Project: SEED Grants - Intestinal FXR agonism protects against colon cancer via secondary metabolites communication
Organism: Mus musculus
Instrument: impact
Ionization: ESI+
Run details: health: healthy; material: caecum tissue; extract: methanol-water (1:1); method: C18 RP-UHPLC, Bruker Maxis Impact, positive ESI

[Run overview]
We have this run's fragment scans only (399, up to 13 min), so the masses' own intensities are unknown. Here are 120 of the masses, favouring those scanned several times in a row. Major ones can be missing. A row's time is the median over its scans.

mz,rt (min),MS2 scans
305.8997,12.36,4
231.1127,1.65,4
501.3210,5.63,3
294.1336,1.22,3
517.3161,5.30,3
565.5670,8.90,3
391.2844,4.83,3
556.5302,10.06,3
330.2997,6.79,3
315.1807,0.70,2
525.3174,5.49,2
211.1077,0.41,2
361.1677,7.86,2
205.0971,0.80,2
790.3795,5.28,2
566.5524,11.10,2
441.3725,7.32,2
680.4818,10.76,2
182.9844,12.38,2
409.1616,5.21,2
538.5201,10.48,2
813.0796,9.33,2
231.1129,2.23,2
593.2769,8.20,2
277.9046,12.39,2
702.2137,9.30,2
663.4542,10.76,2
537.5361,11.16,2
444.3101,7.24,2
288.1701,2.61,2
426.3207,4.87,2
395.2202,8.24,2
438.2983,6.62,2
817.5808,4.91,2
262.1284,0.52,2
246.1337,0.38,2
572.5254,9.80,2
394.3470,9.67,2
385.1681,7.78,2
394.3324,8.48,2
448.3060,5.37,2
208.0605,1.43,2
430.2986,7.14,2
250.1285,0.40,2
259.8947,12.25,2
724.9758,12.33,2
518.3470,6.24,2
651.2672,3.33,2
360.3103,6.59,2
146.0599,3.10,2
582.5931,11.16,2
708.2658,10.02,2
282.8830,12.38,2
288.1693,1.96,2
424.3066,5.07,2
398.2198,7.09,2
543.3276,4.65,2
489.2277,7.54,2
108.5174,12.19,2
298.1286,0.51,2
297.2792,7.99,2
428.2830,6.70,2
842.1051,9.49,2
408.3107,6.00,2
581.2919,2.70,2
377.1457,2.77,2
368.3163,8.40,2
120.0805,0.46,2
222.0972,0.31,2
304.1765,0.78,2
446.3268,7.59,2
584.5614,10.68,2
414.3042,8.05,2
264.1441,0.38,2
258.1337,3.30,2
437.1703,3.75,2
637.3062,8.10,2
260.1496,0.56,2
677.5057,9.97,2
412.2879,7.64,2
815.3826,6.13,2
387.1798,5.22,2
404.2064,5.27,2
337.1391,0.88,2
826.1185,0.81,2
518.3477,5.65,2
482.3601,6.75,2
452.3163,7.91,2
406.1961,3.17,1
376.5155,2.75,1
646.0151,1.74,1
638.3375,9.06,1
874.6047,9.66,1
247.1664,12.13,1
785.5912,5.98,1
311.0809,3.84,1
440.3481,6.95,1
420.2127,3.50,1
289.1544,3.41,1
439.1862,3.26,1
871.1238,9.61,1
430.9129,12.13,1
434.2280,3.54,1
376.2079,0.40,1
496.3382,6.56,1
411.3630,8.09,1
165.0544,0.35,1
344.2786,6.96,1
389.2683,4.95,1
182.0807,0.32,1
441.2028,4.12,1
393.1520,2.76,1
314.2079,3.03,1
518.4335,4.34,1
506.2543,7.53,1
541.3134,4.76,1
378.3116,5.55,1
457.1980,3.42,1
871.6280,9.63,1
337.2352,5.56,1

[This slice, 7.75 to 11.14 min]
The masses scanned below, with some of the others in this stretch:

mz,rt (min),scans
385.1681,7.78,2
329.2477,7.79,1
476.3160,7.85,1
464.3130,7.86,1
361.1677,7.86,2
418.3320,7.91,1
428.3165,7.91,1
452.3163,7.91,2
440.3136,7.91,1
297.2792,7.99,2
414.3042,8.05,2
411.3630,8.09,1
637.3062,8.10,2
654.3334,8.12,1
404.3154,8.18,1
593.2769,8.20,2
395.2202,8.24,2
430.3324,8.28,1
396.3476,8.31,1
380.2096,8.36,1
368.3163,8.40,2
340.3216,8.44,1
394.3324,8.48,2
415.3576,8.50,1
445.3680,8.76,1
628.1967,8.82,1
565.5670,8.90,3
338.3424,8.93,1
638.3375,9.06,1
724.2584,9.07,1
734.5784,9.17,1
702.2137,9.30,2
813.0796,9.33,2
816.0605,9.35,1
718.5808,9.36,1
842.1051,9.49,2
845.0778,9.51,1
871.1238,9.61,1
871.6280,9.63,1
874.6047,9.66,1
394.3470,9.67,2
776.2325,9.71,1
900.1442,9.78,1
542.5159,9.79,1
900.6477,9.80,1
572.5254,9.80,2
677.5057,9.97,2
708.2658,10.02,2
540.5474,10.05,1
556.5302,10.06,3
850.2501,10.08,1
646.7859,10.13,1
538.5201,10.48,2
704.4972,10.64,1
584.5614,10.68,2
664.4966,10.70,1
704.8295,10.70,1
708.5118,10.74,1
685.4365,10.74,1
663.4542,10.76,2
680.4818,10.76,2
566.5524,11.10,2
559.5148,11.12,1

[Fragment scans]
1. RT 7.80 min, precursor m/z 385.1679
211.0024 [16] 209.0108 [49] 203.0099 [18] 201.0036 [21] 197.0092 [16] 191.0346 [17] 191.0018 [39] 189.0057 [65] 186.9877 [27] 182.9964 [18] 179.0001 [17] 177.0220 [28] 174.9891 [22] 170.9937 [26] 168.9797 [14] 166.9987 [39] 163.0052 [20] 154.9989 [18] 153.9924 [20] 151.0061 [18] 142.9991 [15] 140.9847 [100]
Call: Likely metal adduct ion.

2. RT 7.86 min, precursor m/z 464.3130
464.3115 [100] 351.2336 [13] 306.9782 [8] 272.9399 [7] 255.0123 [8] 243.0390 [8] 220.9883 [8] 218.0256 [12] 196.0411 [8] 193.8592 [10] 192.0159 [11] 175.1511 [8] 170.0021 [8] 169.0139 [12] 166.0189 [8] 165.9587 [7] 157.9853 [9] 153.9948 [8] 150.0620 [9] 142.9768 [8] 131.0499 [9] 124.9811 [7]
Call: Tentative composition C28H43NNaO3+. This ion alone may not settle the call.

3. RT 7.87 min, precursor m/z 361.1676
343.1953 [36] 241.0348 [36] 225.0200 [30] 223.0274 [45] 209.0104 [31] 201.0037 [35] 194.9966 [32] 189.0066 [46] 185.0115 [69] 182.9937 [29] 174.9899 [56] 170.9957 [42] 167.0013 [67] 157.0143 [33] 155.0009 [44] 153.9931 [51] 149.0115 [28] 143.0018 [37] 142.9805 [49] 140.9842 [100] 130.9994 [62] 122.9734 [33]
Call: Likely metal adduct ion.

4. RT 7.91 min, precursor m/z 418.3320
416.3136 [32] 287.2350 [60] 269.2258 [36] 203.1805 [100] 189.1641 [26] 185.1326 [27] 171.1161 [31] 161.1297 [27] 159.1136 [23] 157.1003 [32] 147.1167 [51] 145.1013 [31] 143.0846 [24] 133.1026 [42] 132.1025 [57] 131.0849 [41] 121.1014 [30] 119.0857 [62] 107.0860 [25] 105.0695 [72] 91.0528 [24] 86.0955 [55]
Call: Probably FA 20:4 amide of leucine, C26H43NO3, as [M+H]+.
Peak formulas, by exact mass:
86.0955 = C5H12N+
105.0695 = C8H9+
107.0860 = C8H11+
119.0857 = C9H11+
121.1014 = C9H13+
131.0849 = C10H11+
132.1025 = C6H14NO2+
143.0846 = C11H11+
145.1013 = C11H13+
147.1167 = C11H15+
157.1003 = C12H13+
171.1161 = C13H15+
185.1326 = C14H17+
189.1641 = C14H21+
269.2258 = C20H29+
287.2350 = C20H31O+

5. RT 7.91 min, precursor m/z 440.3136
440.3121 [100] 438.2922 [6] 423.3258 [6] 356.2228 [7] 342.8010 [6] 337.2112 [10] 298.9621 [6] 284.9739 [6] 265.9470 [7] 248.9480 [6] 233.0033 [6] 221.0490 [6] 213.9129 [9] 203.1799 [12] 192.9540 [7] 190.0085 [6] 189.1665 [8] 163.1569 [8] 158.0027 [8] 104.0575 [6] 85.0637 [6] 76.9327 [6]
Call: Elutes with scan 4, and together they fit one molecule, C26H43NO3, as [M+H]+ there and [M+Na]+ here. The ion is then C26H43NNaO3+.

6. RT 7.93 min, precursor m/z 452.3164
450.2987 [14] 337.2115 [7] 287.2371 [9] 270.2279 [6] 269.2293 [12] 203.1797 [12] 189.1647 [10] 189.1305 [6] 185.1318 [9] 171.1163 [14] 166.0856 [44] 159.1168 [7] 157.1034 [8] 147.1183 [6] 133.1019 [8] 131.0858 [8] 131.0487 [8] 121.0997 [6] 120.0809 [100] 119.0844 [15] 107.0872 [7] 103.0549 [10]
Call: Level 3: C29H41NO3 | [M+H]+ | FA 20:4 amide of phenylalanine or isomer.
Peak formulas, by exact mass:
103.0549 = C8H7+
119.0844 = C9H11+
120.0809 = C8H10N+
131.0487 = C9H7O+
131.0858 = C10H11+
133.1019 = C10H13+
159.1168 = C12H15+
166.0856 = C9H12NO2+
171.1163 = C13H15+
185.1318 = C14H17+
203.1797 = C15H23+
287.2371 = C20H31O+

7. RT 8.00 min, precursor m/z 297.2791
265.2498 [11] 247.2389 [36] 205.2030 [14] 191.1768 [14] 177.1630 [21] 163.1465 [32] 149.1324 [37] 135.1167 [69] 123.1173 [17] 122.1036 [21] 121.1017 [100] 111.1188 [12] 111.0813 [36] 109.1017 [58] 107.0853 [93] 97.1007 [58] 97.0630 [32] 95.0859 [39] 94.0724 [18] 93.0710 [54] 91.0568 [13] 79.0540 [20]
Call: Probably FA 18:1 methyl ester, C19H36O2, as [M+H]+.
Peak formulas, by exact mass:
79.0540 = C6H7+
95.0859 = C7H11+
97.1007 = C7H13+
107.0853 = C8H11+
109.1017 = C8H13+
121.1017 = C9H13+
123.1173 = C9H15+
135.1167 = C10H15+
149.1324 = C11H17+

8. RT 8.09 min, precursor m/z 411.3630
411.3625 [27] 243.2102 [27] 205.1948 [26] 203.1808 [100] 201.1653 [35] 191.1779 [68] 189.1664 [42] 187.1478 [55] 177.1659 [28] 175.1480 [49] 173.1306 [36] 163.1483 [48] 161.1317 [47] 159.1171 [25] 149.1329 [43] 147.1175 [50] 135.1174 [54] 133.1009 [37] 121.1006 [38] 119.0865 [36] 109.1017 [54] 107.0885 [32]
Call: Likely formula C29H46O ([M+H]+, ion C29H47O+).

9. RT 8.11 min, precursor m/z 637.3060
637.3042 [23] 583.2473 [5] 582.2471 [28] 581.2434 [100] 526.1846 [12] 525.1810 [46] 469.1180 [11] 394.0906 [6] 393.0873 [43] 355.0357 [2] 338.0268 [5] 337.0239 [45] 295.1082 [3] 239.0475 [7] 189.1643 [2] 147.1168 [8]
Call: Tentative composition C33H51O8P2+.
Peak formulas, by exact mass:
147.1168 = C11H15+
393.0873 = C15H23O8P2+
469.1180 = C21H27O8P2+
525.1810 = C25H35O8P2+
581.2434 = C29H43O8P2+
637.3042 = C33H51O8P2+ (precursor)
Chance of each structure for C33H50O8P2 [M+H]+:
CC(C)(C)c1ccc(OP2(=O)OCC3(CO2)COP(=O)(Oc2ccc(C(C)(C)C)cc2C(C)(C)C)OC3)c(C(C)(C)C)c1, p=47%
none of these, p=53%

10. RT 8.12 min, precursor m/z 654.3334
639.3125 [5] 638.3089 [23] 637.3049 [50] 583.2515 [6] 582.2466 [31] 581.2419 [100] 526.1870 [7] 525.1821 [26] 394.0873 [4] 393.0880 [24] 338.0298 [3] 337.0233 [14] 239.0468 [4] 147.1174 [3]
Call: Precursor loses NH3 to 637.3049. Tentative formulas, best first: C27H53NNaO15+ 0.73. Top candidate: [M+Na]+ of C27H53NO15. If C27H53NNaO15+: peaks explained: 637.3049 C27H50NaO15+, 581.2419 C23H42NaO15+, 393.0880 C11H21O15+. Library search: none.

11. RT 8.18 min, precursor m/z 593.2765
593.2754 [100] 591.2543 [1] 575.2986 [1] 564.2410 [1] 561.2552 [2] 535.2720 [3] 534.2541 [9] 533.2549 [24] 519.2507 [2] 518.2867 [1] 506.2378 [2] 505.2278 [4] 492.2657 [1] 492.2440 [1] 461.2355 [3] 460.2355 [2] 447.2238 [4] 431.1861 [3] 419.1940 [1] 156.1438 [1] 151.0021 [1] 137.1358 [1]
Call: Tentative composition C35H37N4O5+.
Peak formulas, by exact mass:
419.1940 = C25H27N2O4+
461.2355 = C32H31NO2+•
533.2549 = C33H33N4O3+
535.2720 = C33H35N4O3+
593.2754 = C35H37N4O5+ (precursor)

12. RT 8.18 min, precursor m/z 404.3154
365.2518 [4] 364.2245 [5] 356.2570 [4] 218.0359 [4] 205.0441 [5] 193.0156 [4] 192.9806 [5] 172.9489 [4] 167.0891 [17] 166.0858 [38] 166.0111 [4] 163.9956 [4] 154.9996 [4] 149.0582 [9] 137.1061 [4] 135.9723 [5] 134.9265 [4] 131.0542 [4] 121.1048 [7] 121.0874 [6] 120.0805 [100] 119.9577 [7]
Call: [M+H]+ of C25H41NO3; probably Phe-C16:0, CCCCCCCCCCCCCCCC(=O)NC(Cc1ccccc1)C(=O)O or a near isomer. This scan alone may not settle the call.
Peak formulas, by exact mass:
120.0805 = C8H10N+
166.0858 = C9H12NO2+
Chance of each structure for C25H41NO3 [M+H]+:
Phe-C16:0, CCCCCCCCCCCCCCCC(=O)NC(Cc1ccccc1)C(=O)O, p=42%
none of these, p=58%

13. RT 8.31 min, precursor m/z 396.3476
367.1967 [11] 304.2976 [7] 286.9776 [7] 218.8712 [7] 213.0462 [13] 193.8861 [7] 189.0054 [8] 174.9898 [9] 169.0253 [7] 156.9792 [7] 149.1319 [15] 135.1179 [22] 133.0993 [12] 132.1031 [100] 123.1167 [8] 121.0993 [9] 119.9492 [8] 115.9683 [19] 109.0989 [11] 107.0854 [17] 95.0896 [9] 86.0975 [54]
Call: Ion formula C24H46NO3+; adduct and structure open.

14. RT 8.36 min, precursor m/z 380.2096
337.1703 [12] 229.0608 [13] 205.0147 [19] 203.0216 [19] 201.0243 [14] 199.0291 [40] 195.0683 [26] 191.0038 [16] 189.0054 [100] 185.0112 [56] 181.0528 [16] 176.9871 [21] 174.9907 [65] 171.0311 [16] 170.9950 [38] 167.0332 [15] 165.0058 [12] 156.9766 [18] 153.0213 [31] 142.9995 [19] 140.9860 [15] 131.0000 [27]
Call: Likely metal adduct ion.

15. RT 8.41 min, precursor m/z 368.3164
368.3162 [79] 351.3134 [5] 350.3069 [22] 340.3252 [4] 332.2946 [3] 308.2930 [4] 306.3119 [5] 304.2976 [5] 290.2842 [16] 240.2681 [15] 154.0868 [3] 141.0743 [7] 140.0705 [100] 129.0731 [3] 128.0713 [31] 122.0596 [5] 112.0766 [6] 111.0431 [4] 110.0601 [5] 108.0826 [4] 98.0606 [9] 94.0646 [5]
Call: Ion formula C22H42NO3+; adduct and structure open.
Peak formulas, by exact mass:
94.0646 = C6H8N+
98.0606 = C5H8NO+
110.0601 = C6H8NO+
111.0431 = C6H7O2+
122.0596 = C7H8NO+
128.0713 = C6H10NO2+
140.0705 = C7H10NO2+
240.2681 = C16H34N+
290.2842 = C20H36N+
308.2930 = C20H38NO+
368.3162 = C22H42NO3+ (precursor)

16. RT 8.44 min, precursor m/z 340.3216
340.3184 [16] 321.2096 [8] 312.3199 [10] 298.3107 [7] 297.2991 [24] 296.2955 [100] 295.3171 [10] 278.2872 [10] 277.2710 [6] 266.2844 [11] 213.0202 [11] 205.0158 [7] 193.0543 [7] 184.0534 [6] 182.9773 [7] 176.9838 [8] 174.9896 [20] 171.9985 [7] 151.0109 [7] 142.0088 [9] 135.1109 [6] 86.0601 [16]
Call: Tentative composition C21H42NO2+.
Peak formulas, by exact mass:
86.0601 = C4H8NO+
266.2844 = C18H36N+
296.2955 = C19H38NO+
298.3107 = C19H40NO+
340.3184 = C21H42NO2+ (precursor)

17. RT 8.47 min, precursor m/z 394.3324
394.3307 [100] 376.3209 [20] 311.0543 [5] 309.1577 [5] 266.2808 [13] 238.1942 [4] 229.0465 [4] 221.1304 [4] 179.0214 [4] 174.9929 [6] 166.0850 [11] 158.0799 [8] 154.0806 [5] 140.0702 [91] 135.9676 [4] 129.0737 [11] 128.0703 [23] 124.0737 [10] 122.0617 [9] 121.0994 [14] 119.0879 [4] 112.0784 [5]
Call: Ion formula C24H44NO3+; adduct and structure open.
Peak formulas, by exact mass:
128.0703 = C6H10NO2+
140.0702 = C7H10NO2+
166.0850 = C9H12NO2+
376.3209 = C24H42NO2+
394.3307 = C24H44NO3+ (precursor)
Chance of each structure:
CP 55, CCCCCCC(C)(C)c1ccc(C2CC(O)CCC2CCCO)c(O)c1 as [M+NH4]+, p=5%
1-(2-hydroxyethyl)-3-octadec-9-enylpyrrole-2,5-diol, CCCCCCCCC=CCCCCCCCCc1cc(O)n(CCO)c1O as [M+H]+, p=3%
CCC(C)CC(C)CCCCCCCCCCCC(O)=C1C(=O)CN(C)C1=O as [M+H]+, p=3%
none of these, p=89%

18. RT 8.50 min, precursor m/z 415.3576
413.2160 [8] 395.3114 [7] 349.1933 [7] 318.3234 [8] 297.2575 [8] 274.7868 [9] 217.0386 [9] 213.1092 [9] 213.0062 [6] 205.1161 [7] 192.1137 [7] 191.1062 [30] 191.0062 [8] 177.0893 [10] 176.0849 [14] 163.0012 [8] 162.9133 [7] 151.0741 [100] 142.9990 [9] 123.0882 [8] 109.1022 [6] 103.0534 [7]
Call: Tentative composition C28H47O2+. This scan alone may not settle the call.

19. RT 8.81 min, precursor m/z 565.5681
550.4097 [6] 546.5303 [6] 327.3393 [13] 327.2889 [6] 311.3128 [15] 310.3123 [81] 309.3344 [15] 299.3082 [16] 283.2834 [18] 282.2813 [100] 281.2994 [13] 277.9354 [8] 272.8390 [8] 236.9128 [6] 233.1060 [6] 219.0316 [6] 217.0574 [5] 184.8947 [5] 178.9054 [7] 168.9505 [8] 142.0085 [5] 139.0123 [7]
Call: Ion formula C36H73N2O2+; adduct and structure open. This scan alone may not settle the call.

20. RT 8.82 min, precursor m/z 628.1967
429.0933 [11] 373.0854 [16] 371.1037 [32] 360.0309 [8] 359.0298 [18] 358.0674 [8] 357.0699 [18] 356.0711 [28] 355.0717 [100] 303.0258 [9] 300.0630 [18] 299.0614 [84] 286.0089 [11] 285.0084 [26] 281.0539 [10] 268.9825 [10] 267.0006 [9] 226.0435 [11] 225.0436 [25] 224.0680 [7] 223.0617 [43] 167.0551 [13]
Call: Likely siloxane background ion.

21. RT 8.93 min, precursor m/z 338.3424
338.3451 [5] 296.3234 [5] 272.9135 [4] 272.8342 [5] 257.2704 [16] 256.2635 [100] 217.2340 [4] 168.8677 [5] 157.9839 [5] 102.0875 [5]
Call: Likely formula C22H43NO ([M+H]+, ion C22H44NO+). Class: Fatty Acyls. This scan alone may not settle the call.
Peak formulas, by exact mass:
256.2635 = C16H34NO+
338.3451 = C22H44NO+ (precursor)

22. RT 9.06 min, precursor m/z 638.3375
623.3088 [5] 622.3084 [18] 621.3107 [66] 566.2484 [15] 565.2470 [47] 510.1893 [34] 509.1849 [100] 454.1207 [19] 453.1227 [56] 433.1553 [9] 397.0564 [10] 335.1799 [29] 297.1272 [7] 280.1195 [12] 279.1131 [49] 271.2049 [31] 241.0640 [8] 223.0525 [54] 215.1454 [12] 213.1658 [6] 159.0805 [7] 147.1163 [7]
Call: Tentatively CC(C)(C)c1ccc(OP2OCC3(CO2)COP(=O)(Oc2ccc(C(C)(C)C)cc2C(C)(C)C)OC3)c(C(C)(C)C)c1 (C33H50O7P2, [M+NH4]+).
Peak formulas, by exact mass:
147.1163 = C11H15+
159.0805 = C11H11O+
223.0525 = C11H12O3P+
271.2049 = C19H27O+
279.1131 = C15H20O3P+
297.1272 = C22H17O+
335.1799 = C26H23+
453.1227 = C21H27O7P2+
509.1849 = C25H35O7P2+
565.2470 = C29H43O7P2+
621.3107 = C33H51O7P2+
Chance of each structure for C33H50O7P2 [M+NH4]+:
CC(C)(C)c1ccc(OP2OCC3(CO2)COP(=O)(Oc2ccc(C(C)(C)C)cc2C(C)(C)C)OC3)c(C(C)(C)C)c1, p=53%
none of these, p=47%

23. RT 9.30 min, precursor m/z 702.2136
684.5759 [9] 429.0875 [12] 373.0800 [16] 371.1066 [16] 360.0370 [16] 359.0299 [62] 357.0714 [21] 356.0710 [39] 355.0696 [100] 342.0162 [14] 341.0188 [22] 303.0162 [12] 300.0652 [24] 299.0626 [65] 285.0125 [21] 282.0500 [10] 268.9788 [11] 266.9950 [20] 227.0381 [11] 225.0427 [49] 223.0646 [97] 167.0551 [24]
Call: Likely siloxane background ion.

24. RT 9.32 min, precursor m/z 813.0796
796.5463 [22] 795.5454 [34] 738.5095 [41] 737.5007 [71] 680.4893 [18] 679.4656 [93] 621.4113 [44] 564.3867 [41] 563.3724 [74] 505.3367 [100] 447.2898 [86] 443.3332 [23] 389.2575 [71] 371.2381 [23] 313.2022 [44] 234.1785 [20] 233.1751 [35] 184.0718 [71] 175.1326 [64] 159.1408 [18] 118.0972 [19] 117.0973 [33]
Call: By mass alone: 118.0972 C4H12N3O+. No confident formula. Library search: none.

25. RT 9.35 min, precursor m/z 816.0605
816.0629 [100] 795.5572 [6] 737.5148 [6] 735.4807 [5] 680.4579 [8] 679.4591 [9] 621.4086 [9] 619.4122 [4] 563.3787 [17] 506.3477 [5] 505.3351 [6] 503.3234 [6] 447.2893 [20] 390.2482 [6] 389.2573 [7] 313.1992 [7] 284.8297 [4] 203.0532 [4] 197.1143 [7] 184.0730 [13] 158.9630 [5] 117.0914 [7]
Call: By mass alone: 117.0914 C6H13O2+. No confident formula. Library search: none.

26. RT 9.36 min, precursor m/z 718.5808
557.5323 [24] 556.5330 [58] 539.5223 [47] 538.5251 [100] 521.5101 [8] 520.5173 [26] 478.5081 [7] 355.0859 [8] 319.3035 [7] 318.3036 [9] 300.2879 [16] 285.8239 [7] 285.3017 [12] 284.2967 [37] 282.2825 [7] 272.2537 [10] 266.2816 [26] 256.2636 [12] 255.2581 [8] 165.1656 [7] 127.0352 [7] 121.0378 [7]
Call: Ion formula C40H80NO9+; adduct and structure open.

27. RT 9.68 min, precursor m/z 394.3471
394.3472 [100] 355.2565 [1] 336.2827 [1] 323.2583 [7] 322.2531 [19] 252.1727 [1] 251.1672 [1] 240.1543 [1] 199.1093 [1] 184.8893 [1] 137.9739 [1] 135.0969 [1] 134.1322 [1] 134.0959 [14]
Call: [M+H]+ of C28H43N; probably DODPA, CC(C)(C)CC(C)(C)c1ccc(Nc2ccc(C(C)(C)CC(C)(C)C)cc2)cc1 or a near isomer. This scan alone may not settle the call.
Peak formulas, by exact mass:
134.0959 = C9H12N+
322.2531 = C23H32N+
394.3472 = C28H44N+ (precursor)
Chance of each structure for C28H43N [M+H]+:
DODPA, CC(C)(C)CC(C)(C)c1ccc(Nc2ccc(C(C)(C)CC(C)(C)C)cc2)cc1, p=43%
CCCCCC(C)(C)c1ccc(Nc2ccc(C(C)(C)CCCCC)cc2)cc1, p=9%
CCCC(C)C(C)(C)c1ccc(Nc2ccc(C(C)(C)C(C)CCC)cc2)cc1, p=3%
none of these, p=45%

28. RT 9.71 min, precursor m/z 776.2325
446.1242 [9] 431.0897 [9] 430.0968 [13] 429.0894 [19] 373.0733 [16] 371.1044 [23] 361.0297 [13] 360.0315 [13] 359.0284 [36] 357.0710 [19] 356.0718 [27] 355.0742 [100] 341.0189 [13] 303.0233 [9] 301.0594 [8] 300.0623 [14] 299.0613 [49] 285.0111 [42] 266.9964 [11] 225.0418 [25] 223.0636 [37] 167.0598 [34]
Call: Likely siloxane background ion.

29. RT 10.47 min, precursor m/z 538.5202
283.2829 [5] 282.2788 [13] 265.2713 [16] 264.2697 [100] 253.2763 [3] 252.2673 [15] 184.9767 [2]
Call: ceramide; Cer 18:1;O2/16:0; C34H67NO3; [M+H]+.
Peak formulas, by exact mass:
252.2673 = C17H34N+
282.2788 = C18H36NO+

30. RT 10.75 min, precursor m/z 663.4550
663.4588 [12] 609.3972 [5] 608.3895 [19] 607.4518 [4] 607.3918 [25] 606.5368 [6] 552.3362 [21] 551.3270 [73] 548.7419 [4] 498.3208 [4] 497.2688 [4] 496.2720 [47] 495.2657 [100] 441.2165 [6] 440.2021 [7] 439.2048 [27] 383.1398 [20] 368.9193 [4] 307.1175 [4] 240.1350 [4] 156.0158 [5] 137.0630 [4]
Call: Level 2: Tris(2,4-di-tert-butylphenyl)phosphate | C42H63O4P | [M+H]+ | CC(C)(C)c1ccc(OP(=O)(Oc2ccc(C(C)(C)C)cc2C(C)(C)C)Oc2ccc(C(C)(C)C)cc2C(C)(C)C)c(C(C)(C)C)c1 Isomers are not excluded.
Peak formulas, by exact mass:
383.1398 = C22H24O4P+
439.2048 = C26H32O4P+
495.2657 = C30H40O4P+
551.3270 = C34H48O4P+
552.3362 = C34H49O4P+•
607.3918 = C38H56O4P+
663.4588 = C42H64O4P+ (precursor)

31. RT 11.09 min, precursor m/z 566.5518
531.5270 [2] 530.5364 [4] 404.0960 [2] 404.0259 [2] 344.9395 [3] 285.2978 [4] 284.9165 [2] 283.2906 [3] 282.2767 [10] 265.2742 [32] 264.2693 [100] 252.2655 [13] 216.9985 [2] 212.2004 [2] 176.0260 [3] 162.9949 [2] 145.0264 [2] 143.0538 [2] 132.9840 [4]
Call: Level 3: Cer 18:1;O2/18:0 | C36H71NO3 | [M+H]+. Double-bond positions are not determined.
Peak formulas, by exact mass:
264.2693 = C18H34N+

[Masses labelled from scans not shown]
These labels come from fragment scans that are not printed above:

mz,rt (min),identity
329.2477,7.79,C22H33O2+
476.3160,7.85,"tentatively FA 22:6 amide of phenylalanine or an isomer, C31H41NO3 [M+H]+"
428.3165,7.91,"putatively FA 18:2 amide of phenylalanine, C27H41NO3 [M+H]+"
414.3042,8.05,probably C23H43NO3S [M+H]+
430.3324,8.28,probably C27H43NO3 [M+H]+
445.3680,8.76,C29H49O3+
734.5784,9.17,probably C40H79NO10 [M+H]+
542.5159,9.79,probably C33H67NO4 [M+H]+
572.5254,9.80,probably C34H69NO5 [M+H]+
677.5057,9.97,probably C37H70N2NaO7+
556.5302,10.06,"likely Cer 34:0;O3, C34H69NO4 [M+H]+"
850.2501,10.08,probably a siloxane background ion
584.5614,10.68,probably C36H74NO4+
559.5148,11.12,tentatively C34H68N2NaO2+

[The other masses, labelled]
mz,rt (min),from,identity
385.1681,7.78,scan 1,probably a metal adduct ion
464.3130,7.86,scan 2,tentatively C28H43NNaO3+
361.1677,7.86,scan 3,probably a metal adduct ion
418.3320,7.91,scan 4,"likely FA 20:4 amide of leucine, C26H43NO3 [M+H]+"
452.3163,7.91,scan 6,"tentatively FA 20:4 amide of phenylalanine or an isomer, C29H41NO3 [M+H]+"
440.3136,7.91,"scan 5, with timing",probably [M+Na]+ of the molecule that gives 418.3320 (likely FA 20:4 amide of leucine)
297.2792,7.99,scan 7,"likely FA 18:1 methyl ester, C19H36O2 [M+H]+"
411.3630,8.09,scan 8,probably C29H46O [M+H]+
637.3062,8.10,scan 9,tentatively C33H51O8P2+
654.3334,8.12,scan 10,unknown
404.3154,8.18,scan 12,"likely Phe-C16:0 or an isomer, C25H41NO3 [M+H]+"
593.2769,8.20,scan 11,tentatively C35H37N4O5+
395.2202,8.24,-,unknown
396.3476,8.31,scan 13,probably C24H46NO3+
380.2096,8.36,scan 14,probably a metal adduct ion
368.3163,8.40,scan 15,C22H42NO3+
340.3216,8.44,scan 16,tentatively C21H42NO2+
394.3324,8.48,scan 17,C24H44NO3+
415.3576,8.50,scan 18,tentatively C28H47O2+
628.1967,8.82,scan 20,probably a siloxane background ion
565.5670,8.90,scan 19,probably C36H73N2O2+
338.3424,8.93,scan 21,probably C22H43NO [M+H]+
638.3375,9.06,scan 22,"tentatively CC(C)(C)c1ccc(OP2OCC3(CO2)COP(=O)(Oc2ccc(C(C)(C)C)cc2C(C)(C)C)OC3)c(C(C)(C)C)c1, C33H50O7P2 [M+NH4]+, usually a lab contaminant"
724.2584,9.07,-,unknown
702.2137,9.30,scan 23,probably a siloxane background ion
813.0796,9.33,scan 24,unknown
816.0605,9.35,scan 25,unknown
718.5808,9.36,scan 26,probably C40H80NO9+
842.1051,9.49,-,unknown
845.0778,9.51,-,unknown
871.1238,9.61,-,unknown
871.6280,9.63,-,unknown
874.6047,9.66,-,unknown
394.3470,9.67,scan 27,"likely DODPA or an isomer, C28H43N [M+H]+, usually a lab contaminant"
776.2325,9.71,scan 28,probably a siloxane background ion
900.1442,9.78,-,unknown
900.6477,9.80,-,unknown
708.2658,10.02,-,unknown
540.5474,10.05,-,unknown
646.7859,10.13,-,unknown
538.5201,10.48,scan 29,"Cer 18:1;O2/16:0, C34H67NO3 [M+H]+"
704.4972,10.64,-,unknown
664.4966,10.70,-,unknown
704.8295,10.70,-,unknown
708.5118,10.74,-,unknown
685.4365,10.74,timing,"probably [M+Na]+ of the molecule that gives 663.4542 (putatively Tris(2,4-di-tert-butylphenyl)phosphate), usually a lab contaminant"
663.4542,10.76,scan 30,"putatively Tris(2,4-di-tert-butylphenyl)phosphate, C42H63O4P [M+H]+, usually a lab contaminant"
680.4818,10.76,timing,"probably [M+NH4]+ of the molecule that gives 663.4542 (putatively Tris(2,4-di-tert-butylphenyl)phosphate), usually a lab contaminant"
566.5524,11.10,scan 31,"Cer 18:1;O2/18:0, C36H71NO3 [M+H]+"

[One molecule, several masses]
- At 7.91 min, 2 masses probably come from one molecule, likely FA 20:4 amide of leucine (C26H43NO3): 418.3320 [M+H]+ and 440.3136 [M+Na]+.
- At 10.76 min, 3 masses probably come from one molecule, putatively Tris(2,4-di-tert-butylphenyl)phosphate (C42H63O4P), usually a lab contaminant: 663.4542 [M+H]+, 685.4365 [M+Na]+ and 680.4818 [M+NH4]+.